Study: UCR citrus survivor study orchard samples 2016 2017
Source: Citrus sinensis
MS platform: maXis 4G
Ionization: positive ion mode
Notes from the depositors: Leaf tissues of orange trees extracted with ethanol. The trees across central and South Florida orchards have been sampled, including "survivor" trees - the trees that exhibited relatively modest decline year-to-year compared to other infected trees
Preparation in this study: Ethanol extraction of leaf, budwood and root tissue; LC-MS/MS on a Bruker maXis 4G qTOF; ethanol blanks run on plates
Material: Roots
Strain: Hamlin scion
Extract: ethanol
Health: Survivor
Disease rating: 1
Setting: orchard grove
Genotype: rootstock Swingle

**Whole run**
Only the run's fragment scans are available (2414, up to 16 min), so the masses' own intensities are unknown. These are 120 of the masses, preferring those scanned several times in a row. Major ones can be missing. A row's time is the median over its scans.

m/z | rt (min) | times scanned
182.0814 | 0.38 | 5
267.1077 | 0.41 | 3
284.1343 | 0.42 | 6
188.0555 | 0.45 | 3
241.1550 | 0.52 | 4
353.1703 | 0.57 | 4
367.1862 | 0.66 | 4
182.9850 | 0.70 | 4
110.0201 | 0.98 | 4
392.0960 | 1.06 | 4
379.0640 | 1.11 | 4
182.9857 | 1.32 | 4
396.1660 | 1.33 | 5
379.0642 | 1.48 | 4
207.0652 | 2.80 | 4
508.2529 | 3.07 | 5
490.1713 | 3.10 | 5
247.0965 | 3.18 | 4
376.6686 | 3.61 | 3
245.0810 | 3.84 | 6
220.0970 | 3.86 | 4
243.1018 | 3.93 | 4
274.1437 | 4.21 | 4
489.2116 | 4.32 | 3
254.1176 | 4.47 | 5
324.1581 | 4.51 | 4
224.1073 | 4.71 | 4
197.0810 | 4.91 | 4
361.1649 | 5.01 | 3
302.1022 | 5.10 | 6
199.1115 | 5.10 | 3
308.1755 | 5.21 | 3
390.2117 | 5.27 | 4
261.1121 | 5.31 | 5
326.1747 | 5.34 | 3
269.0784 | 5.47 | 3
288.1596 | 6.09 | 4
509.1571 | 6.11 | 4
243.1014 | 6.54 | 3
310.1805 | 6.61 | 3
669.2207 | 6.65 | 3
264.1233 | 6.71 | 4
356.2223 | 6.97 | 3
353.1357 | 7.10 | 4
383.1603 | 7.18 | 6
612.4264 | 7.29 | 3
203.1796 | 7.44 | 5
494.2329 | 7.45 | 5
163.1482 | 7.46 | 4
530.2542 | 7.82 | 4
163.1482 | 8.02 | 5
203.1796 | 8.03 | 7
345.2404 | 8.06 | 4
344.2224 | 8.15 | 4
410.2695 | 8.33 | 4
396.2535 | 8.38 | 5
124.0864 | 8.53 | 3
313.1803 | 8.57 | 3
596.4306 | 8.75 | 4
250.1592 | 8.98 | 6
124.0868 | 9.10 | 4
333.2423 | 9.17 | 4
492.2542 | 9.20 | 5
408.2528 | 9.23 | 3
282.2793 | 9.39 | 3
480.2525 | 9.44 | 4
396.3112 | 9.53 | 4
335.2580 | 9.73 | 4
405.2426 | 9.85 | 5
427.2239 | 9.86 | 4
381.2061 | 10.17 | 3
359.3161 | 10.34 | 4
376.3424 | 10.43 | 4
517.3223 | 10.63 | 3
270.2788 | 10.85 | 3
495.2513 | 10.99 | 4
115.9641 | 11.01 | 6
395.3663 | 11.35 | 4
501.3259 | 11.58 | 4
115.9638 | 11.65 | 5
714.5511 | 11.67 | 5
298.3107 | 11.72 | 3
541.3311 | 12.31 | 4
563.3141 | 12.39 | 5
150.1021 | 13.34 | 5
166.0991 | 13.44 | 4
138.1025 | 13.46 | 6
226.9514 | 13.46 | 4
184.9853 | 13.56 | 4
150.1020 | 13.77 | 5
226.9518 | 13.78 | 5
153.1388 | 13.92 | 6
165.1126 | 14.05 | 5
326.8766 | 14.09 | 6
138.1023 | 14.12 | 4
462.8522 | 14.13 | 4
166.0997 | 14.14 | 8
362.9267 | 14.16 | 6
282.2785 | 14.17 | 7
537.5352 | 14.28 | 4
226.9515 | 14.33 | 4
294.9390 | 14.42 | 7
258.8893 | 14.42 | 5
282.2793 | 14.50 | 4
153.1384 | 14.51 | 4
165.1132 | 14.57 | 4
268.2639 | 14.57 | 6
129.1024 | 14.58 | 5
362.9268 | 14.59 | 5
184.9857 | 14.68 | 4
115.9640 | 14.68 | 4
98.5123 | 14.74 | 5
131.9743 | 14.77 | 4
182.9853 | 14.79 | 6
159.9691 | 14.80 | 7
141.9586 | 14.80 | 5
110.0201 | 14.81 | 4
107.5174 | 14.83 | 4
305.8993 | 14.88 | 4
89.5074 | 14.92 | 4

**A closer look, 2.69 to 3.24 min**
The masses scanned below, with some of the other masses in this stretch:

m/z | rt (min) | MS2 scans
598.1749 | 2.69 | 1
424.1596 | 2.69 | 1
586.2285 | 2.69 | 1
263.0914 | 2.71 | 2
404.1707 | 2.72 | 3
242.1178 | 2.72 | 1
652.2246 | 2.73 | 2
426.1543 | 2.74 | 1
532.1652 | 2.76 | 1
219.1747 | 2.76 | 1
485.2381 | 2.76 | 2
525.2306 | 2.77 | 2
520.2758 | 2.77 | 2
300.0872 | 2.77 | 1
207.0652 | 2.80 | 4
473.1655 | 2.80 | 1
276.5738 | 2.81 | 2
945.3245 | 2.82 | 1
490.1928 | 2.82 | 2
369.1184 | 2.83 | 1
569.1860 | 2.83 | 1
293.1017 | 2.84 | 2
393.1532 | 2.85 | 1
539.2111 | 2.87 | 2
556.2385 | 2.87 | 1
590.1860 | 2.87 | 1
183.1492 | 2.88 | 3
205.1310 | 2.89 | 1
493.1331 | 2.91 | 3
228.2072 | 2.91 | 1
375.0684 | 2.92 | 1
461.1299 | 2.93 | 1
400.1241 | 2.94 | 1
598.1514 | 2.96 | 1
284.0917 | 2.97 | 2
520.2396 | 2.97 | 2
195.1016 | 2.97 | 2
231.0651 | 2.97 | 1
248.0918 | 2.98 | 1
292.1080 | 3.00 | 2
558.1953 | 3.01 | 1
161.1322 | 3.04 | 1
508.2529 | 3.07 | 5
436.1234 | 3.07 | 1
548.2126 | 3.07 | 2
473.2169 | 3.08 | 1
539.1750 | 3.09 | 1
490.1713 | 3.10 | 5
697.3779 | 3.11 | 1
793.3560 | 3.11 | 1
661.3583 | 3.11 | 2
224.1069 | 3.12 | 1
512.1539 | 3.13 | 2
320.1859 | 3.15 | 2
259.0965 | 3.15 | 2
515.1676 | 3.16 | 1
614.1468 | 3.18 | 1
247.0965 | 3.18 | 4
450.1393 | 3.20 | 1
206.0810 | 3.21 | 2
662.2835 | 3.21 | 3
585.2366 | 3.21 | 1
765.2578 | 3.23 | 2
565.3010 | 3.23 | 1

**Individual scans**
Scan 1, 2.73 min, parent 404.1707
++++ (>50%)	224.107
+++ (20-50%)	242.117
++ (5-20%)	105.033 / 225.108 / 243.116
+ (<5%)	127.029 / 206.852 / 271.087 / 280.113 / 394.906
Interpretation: Ion C21H26NO7+, likely [M+H]+ of C21H25NO7; structure open.
Peak formulas, by exact mass: 105.033 = C7H5O+ | 224.107 = C15H14NO+ | 242.117 = C15H16NO2+ | 243.116 = C19H15+
Ranked candidates for C21H25NO7 [M+H]+: O=C(NCC(OC1OC(CO)C(O)C(O)C1O)c1ccccc1)c1ccccc1 0.50 | not listed 0.50

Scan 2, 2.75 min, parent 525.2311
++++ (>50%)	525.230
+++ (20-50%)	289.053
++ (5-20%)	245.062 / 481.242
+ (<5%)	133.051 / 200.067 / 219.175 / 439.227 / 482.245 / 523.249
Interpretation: Composition C24H38NaO11+; not identified further.
Peak formulas, by exact mass: 219.175 = C15H23O+ | 289.053 = C9H14NaO9+ | 481.242 = C23H38NaO9+ | 525.230 = precursor

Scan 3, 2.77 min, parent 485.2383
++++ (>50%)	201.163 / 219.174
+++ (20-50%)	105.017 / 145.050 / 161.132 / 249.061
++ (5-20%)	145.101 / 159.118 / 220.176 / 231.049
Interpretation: Composition C24H37O10+; not identified further. Likely class: Prenol lipids.
Peak formulas, by exact mass: 145.050 = C6H9O4+ | 145.101 = C11H13+ | 159.118 = C12H15+ | 161.132 = C12H17+ | 201.163 = C15H21+ | 219.174 = C15H23O+ | 231.049 = C9H11O7+ | 249.061 = C9H13O8+

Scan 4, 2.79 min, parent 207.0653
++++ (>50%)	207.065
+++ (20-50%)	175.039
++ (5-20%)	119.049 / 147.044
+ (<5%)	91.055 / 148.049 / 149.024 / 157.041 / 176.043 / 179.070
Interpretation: Composition C11H11O4+; not identified further.
Peak formulas, by exact mass: 91.055 = C7H7+ | 119.049 = C8H7O+ | 147.044 = C9H7O2+ | 149.024 = C8H5O3+ | 175.039 = C10H7O3+ | 179.070 = C10H11O3+ | 207.065 = precursor

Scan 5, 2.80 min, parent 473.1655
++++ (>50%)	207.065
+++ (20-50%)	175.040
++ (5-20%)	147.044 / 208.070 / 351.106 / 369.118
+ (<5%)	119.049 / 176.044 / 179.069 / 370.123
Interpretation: [M+H]+ of C21H28O12; a weak lead is COc1cc(C=CC(=O)OCC2OC(OC(C)(C)C(=O)O)C(O)C(O)C2O)cc(OC)c1O or something close to it. Likely class: Cinnamic acids and derivatives.
Peak formulas, by exact mass: 147.044 = C9H7O2+ | 175.040 = C10H7O3+ | 207.065 = C11H11O4+ | 369.118 = C17H21O9+

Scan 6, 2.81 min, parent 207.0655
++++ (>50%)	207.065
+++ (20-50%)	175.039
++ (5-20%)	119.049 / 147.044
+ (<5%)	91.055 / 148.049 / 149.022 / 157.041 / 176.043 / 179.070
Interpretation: Composition C11H11O4+; not identified further. Likely class: Cinnamic acids and derivatives.
Peak formulas, by exact mass: 91.055 = C7H7+ | 119.049 = C8H7O+ | 147.044 = C9H7O2+ | 175.039 = C10H7O3+ | 179.070 = C10H11O3+ | 207.065 = precursor

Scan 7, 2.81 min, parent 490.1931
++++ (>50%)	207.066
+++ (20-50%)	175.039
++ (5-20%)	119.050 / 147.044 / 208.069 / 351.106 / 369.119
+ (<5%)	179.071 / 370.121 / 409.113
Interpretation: Comes out with scan 5, and together they fit one molecule, C21H28O12, as [M+H]+ there and [M+NH4]+ here. That would make the ion C21H32NO12+.
Peak formulas, by exact mass: 119.050 = C8H7O+ | 147.044 = C9H7O2+ | 175.039 = C10H7O3+ | 207.066 = C11H11O4+
Ranked candidates for C21H28O12 [M+NH4]+: COc1cc(C=CC(=O)OCC2OC(OC(C)(C)C(=O)O)C(O)C(O)C2O)cc(OC)c1O 0.43 | not listed 0.57

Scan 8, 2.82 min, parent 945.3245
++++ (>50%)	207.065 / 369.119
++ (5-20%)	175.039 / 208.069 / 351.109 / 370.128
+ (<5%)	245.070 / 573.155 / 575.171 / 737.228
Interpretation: Comes out with scan 5, and together they fit one molecule, C21H28O12, as [M+H]+ there and [2M+H]+ here. That would make the ion C42H57O24+.
Peak formulas, by exact mass: 175.039 = C10H7O3+ | 207.065 = C11H11O4+ | 369.119 = C17H21O9+ | 737.228 = C34H41O18+

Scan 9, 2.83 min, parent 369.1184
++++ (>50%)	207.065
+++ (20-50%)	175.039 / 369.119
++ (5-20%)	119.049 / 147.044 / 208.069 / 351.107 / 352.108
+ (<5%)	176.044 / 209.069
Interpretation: Composition C17H21O9+; not identified further. Likely class: Cinnamic acids and derivatives.
Peak formulas, by exact mass: 119.049 = C8H7O+ | 147.044 = C9H7O2+ | 175.039 = C10H7O3+ | 207.065 = C11H11O4+ | 351.107 = C17H19O8+ | 369.119 = precursor

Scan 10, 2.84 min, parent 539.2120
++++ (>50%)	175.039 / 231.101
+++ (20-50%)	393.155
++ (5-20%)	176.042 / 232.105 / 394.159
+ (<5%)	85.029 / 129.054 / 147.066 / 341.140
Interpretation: Ion C26H35O12+, likely [M+H]+ of C26H34O12; structure open. Likely class: Coumarins and derivatives.
Peak formulas, by exact mass: 129.054 = C6H9O3+ | 175.039 = C10H7O3+ | 231.101 = C14H15O3+ | 393.155 = C20H25O8+
Ranked candidates for C26H34O12 [M+H]+: CC(C)=CCc1c(OC2OC(COC3OC(C)C(O)C(O)C3O)C(O)C(O)C2O)ccc2ccc(=O)oc12 (in silico) 0.18 | not listed 0.82

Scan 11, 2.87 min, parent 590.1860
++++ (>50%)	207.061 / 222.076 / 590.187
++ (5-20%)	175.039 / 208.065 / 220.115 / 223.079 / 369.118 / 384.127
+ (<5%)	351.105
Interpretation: Ion C28H32NO13+, likely [M+H]+ of C28H31NO13; structure open. This scan alone may not settle the call.
Peak formulas, by exact mass: 175.039 = C10H7O3+ | 222.076 = C11H12NO4+ | 369.118 = C17H21O9+ | 590.187 = precursor

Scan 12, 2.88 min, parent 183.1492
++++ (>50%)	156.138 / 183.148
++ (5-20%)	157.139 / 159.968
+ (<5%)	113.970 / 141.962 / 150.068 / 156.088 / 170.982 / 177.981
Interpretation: Ion C10H19N2O+, likely [M+H]+ of C10H18N2O; structure open. This scan alone may not settle the call.
Peak formulas, by exact mass: 156.138 = C9H18NO+ | 183.148 = precursor

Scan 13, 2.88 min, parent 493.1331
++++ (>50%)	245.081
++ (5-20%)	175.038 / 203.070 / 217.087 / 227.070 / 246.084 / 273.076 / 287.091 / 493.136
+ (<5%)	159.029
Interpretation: Composition C23H25O12+; not identified further. Likely class: Coumarins and derivatives.
Peak formulas, by exact mass: 159.029 = C6H7O5+ | 175.038 = C10H7O3+ | 203.070 = C12H11O3+ | 217.087 = C13H13O3+ | 227.070 = C14H11O3+ | 245.081 = C14H13O4+ | 273.076 = C15H13O5+ | 287.091 = C16H15O5+ | 493.136 = precursor

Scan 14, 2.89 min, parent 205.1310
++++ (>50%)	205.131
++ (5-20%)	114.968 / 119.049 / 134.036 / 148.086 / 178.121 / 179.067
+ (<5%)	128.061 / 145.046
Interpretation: Comes out with scan 12, and together they fit one molecule, C10H18N2O, as [M+H]+ there and [M+Na]+ here. That would make the ion C10H18N2NaO+.

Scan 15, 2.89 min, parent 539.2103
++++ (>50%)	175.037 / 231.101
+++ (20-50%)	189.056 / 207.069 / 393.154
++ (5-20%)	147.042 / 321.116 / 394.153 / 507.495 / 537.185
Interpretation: Ion formula probably C24H36NaO12+.
Peak formulas, by exact mass: 147.042 = C7H8NaO2+ | 175.037 = C8H8NaO3+ | 231.101 = C14H15O3+ | 321.116 = C11H22NaO9+ | 393.154 = C20H25O8+

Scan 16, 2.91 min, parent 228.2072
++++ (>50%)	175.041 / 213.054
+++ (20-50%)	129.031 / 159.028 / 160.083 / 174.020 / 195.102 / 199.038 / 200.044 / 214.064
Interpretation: Not annotated.

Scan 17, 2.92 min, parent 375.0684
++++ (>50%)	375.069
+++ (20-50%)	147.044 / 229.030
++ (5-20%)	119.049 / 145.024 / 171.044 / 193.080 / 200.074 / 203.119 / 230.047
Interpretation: Ion formula probably C16H16NaO9+. This scan alone may not settle the call.

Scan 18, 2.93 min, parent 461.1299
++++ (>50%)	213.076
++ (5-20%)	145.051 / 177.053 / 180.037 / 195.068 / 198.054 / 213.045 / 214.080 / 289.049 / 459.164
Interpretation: Ion C19H25O13+, likely [M+H]+ of C19H24O13; structure open. This scan alone may not settle the call.
Peak formulas, by exact mass: 213.076 = C10H13O5+

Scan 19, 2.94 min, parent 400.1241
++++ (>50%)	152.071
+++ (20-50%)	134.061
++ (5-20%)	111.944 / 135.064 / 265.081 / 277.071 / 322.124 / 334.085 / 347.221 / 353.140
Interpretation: Ion formula probably C17H22NO10+.
Peak formulas, by exact mass: 134.061 = C8H8NO+ | 152.071 = C8H10NO2+ | 277.071 = C14H13O6+

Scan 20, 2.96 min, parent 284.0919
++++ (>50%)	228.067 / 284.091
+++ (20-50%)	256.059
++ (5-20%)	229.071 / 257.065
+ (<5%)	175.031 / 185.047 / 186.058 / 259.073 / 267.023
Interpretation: Ion formula probably C16H14NO4+. This scan alone may not settle the call.
Peak formulas, by exact mass: 228.067 = C13H10NO3+ | 284.091 = precursor

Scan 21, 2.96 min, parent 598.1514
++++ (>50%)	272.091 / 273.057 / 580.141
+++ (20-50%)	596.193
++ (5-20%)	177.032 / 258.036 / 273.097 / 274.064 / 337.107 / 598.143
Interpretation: Formula C23H22F3N7O9 ([M+H]+), rings plus double bonds: 15. No structure assigned.
Peak formulas, by exact mass: 580.141 = C23H21F3N7O8+

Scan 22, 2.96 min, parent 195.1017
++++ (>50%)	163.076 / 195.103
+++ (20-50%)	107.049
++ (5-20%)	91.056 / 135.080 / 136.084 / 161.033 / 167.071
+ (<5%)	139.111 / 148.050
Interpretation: Precursor loses CH4O to 163.076, C2H4O2 to 135.080. Fragments with one fitting formula: 135.080 C9H11O+, 107.049 C7H7O+. Tentative formulas, best first: C11H15O3+, score 0.20.

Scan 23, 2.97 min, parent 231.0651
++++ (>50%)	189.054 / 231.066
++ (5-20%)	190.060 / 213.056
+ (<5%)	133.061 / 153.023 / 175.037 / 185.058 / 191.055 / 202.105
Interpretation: Composition C13H11O4+; not identified further. This scan alone may not settle the call.
Peak formulas, by exact mass: 189.054 = C11H9O3+ | 231.066 = precursor

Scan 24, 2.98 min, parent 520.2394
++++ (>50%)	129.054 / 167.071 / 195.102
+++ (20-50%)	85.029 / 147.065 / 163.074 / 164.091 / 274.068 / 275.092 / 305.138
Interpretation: Composition C23H38NO12+; not identified further. This scan alone may not settle the call.
Peak formulas, by exact mass: 85.029 = C4H5O2+ | 129.054 = C6H9O3+ | 147.065 = C6H11O4+ | 164.091 = C6H14NO4+ | 167.071 = C9H11O3+ | 195.102 = C11H15O3+ | 274.068 = C11H14O8+• | 275.092 = C15H15O5+

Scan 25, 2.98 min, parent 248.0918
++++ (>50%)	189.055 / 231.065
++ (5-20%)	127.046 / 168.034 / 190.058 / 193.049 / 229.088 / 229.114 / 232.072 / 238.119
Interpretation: Composition C13H14NO4+; not identified further. This ion alone may not settle the call.
Peak formulas, by exact mass: 189.055 = C11H9O3+ | 193.049 = C10H9O4+ | 231.065 = C13H11O4+ | 232.072 = C13H12O4+•

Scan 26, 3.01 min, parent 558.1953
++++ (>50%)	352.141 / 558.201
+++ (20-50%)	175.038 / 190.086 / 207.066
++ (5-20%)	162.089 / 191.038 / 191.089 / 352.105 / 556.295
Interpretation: Unknown.

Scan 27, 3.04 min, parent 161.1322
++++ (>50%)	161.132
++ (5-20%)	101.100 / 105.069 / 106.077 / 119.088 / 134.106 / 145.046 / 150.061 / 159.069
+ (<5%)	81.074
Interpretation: Composition C12H17+; not identified further. This scan alone may not settle the call.

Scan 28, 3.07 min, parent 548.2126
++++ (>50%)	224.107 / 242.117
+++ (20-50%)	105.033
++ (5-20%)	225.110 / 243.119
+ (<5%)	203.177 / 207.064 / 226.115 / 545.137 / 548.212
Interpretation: Ion formula probably C27H34NO11+. This scan alone may not settle the call.
Peak formulas, by exact mass: 105.033 = C7H5O+ | 224.107 = C15H14NO+ | 242.117 = C15H16NO2+
Ranked candidates for C27H33NO11 [M+H]+: C=Cc1ccc(C=Nc2ccc(OC3OC(CO)C(OC4OC(CO)C(O)C(O)C4O)C(O)C3O)cc2)cc1 0.12 | not listed 0.88

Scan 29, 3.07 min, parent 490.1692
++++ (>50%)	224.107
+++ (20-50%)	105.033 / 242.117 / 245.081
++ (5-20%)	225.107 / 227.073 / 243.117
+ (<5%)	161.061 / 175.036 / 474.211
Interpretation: Ion C24H28NO10+, likely [M+H]+ of C24H27NO10; structure open.
Peak formulas, by exact mass: 105.033 = C7H5O+ | 224.107 = C15H14NO+ | 242.117 = C15H16NO2+ | 243.117 = C19H15+ | 245.081 = C14H13O4+
Ranked candidates for C24H27NO10 [M+H]+: O=C(O)CC(=O)OCC1OC(OC(CNC(=O)c2ccccc2)c2ccccc2)C(O)C(O)C1O (in silico) 0.22 | not listed 0.78

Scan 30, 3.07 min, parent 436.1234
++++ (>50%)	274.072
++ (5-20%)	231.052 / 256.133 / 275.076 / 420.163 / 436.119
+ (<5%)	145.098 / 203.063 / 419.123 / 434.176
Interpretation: Ion formula probably C20H22NO10+. This scan alone may not settle the call.

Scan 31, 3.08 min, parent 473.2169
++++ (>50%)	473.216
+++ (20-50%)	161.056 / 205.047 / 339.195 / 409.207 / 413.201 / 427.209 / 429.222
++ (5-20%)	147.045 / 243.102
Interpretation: Ion formula probably C26H33O8+. This scan alone may not settle the call.

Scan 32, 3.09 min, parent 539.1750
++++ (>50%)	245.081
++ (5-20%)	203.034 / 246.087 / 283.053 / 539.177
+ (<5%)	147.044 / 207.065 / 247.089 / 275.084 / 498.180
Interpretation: Ion formula probably C25H31O13+.
Peak formulas, by exact mass: 203.034 = C11H7O4+ | 207.065 = C11H11O4+ | 245.081 = C14H13O4+ | 539.177 = precursor

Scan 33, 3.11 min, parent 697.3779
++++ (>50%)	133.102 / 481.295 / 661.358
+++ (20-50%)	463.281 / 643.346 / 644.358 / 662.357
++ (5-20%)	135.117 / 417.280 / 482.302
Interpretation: Ion formula probably C36H57O13+. This scan alone may not settle the call.

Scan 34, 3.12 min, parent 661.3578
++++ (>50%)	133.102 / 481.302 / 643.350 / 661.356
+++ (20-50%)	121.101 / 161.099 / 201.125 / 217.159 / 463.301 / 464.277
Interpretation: Ion formula probably C36H53O11+.

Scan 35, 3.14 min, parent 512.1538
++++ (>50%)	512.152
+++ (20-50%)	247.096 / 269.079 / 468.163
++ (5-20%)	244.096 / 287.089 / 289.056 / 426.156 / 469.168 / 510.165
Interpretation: Elutes with scan 29, and together they fit one molecule, C24H27NO10, as [M+H]+ there and [M+Na]+ here. That would make the ion C24H27NNaO10+.
Peak formulas, by exact mass: 244.096 = C14H14NO3+ | 247.096 = C14H15O4+ | 269.079 = C14H14NaO4+ | 287.089 = C14H16NaO5+ | 289.056 = C11H13O9+ | 426.156 = C23H24NO7+ | 468.163 = C23H27NNaO8+ | 512.152 = precursor

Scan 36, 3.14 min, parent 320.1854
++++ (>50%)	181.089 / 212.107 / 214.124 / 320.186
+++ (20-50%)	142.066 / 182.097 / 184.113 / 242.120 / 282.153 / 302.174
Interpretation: Ion formula probably C18H26NO4+. This scan alone may not settle the call.

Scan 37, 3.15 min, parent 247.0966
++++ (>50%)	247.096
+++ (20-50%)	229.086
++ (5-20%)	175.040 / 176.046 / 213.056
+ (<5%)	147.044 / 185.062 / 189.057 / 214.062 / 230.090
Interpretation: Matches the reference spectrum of Marmesin. Formula C14H14O4, ion [M+H]+, structure CC(C)(O)C1Cc2cc3ccc(=O)oc3cc2O1. Could also be Aegelinol (CC1(C)Oc2cc3oc(=O)ccc3cc2CC1O). Belongs to Phenylpropanoids and polyketides > Coumarins and derivatives.
Peak formulas, by exact mass: 147.044 = C9H7O2+ | 175.040 = C10H7O3+ | 213.056 = C13H9O3+ | 229.086 = C14H13O3+ | 247.096 = precursor

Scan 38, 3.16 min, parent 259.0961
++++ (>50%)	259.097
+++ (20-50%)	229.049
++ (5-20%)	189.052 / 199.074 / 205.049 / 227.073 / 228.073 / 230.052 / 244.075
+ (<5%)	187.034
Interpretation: Ion formula probably C15H15O4+.

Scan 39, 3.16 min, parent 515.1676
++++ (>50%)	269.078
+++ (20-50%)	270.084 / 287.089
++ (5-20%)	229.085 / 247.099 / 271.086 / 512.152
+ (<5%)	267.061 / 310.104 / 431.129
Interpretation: Elutes with scan 37, and the two masses fit one molecule, C14H14O4, as [M+H]+ there and [2M+Na]+ here. That would make the ion C28H28NaO8+.
Peak formulas, by exact mass: 269.078 = C14H14NaO4+ | 287.089 = C14H16NaO5+

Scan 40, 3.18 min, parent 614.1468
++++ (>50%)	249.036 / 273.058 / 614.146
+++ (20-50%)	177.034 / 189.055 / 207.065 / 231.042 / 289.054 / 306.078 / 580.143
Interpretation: Tentative formulas, best first: C31H31NNaO7P2+, score 0.10.

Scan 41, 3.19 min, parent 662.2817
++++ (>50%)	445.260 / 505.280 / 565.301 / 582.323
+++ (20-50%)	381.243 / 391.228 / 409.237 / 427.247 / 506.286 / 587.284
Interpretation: Ion C30H48NO13S+, likely [M+NH4]+ of C30H44O13S; structure open.
Peak formulas, by exact mass: 381.243 = C25H33O3+ | 427.247 = C26H35O5+ | 445.260 = C26H37O6+ | 505.280 = C28H41O8+ | 565.301 = C30H45O10+

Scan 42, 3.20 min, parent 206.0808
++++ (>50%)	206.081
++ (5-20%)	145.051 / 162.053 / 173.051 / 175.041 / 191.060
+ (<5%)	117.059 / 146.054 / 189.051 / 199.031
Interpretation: Ion formula probably C11H12NO3+. This scan alone may not settle the call.

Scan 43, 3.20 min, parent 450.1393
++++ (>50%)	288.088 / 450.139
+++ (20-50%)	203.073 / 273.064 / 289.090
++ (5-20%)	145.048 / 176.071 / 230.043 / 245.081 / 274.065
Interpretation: Ion formula probably C21H24NO10+. This scan alone may not settle the call.

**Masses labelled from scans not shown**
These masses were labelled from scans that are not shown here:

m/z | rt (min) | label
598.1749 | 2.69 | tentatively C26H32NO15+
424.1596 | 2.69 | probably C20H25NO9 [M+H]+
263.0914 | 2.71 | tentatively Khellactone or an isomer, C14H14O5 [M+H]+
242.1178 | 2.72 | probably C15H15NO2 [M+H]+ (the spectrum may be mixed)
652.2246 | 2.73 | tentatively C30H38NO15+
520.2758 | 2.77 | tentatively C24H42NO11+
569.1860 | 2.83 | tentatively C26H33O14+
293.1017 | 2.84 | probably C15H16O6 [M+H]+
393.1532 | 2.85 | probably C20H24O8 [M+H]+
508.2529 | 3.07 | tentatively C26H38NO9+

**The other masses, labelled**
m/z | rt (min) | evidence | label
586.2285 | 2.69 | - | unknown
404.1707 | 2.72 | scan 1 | probably C21H25NO7 [M+H]+
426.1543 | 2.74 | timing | probably [M+Na]+ of the molecule that gives 404.1707 (C21H25NO7)
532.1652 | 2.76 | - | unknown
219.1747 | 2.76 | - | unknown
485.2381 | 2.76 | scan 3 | C24H37O10+
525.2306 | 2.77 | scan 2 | C24H38NaO11+
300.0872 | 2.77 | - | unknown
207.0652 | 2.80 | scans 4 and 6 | C11H11O4+
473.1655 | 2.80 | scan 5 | tentatively COc1cc(C=CC(=O)OCC2OC(OC(C)(C)C(=O)O)C(O)C(O)C2O)cc(OC)c1O or an isomer, C21H28O12 [M+H]+
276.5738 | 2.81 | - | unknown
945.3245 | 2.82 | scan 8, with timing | probably [2M+H]+ of the molecule that gives 473.1655 (C21H28O12)
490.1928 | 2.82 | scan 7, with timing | probably [M+NH4]+ of the molecule that gives 473.1655 (C21H28O12)
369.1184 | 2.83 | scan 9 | C17H21O9+
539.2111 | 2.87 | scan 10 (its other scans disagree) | probably C26H34O12 [M+H]+
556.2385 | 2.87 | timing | probably [M+NH4]+ of the molecule that gives 539.2111 (C26H34O12)
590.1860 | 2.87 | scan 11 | probably C28H31NO13 [M+H]+
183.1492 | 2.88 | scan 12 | probably C10H18N2O [M+H]+
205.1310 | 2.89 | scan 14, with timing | probably [M+Na]+ of the molecule that gives 183.1492 (C10H18N2O)
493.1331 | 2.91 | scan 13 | C23H25O12+
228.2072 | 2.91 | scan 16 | unknown
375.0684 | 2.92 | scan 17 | tentatively C16H16NaO9+
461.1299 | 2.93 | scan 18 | probably C19H24O13 [M+H]+
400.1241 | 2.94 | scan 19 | tentatively C17H22NO10+
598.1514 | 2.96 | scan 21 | probably C23H22F3N7O9 [M+H]+
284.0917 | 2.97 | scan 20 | tentatively C16H14NO4+
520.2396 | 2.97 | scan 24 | probably C23H38NO12+
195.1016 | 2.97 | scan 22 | unknown
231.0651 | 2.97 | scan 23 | probably C13H11O4+
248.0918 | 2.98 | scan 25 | probably C13H14NO4+
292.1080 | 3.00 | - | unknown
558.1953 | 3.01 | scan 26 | unknown
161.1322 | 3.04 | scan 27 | probably C12H17+
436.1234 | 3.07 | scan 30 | tentatively C20H22NO10+
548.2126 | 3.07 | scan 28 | tentatively C27H34NO11+
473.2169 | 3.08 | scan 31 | tentatively C26H33O8+
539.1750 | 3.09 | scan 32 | tentatively C25H31O13+
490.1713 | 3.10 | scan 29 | probably C24H27NO10 [M+H]+
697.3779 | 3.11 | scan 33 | tentatively C36H57O13+
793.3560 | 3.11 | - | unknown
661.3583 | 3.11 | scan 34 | tentatively C36H53O11+
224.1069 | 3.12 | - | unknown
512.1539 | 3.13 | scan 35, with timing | probably [M+Na]+ of the molecule that gives 490.1713 (C24H27NO10)
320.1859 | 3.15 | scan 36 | tentatively C18H26NO4+
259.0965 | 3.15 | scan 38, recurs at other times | tentatively C15H15O4+ (perhaps background, or a peak's tail)
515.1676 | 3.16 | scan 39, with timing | probably [2M+Na]+ of the molecule that gives 247.0965 (putatively Marmesin or an isomer)
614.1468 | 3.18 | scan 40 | unknown
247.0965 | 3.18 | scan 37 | putatively Marmesin or an isomer, C14H14O4 [M+H]+
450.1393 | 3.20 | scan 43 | tentatively C21H24NO10+
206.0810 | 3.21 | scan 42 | tentatively C11H12NO3+
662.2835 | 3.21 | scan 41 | probably C30H44O13S [M+NH4]+
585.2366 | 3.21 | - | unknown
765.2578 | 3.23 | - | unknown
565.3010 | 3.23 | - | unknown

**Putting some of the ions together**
- At 2.72 min, 2 masses probably come from one molecule, C21H25NO7: 404.1707 [M+H]+ and 426.1543 [M+Na]+.
- At 2.80 min, 3 masses probably come from one molecule, tentatively COc1cc(C=CC(=O)OCC2OC(OC(C)(C)C(=O)O)C(O)C(O)C2O)cc(OC)c1O or an isomer (C21H28O12): 473.1655 [M+H]+, 490.1928 [M+NH4]+ and 945.3245 [2M+H]+.
- At 2.87 min, 2 masses probably come from one molecule, C26H34O12: 539.2111 [M+H]+ and 556.2385 [M+NH4]+.
- At 2.88 min, 2 masses probably come from one molecule, C10H18N2O: 183.1492 [M+H]+ and 205.1310 [M+Na]+.
- At 3.10 min, 2 masses probably come from one molecule, C24H27NO10: 490.1713 [M+H]+ and 512.1539 [M+Na]+.
- At 3.18 min, 2 masses probably come from one molecule, putatively Marmesin or an isomer (C14H14O4): 247.0965 [M+H]+ and 515.1676 [2M+Na]+.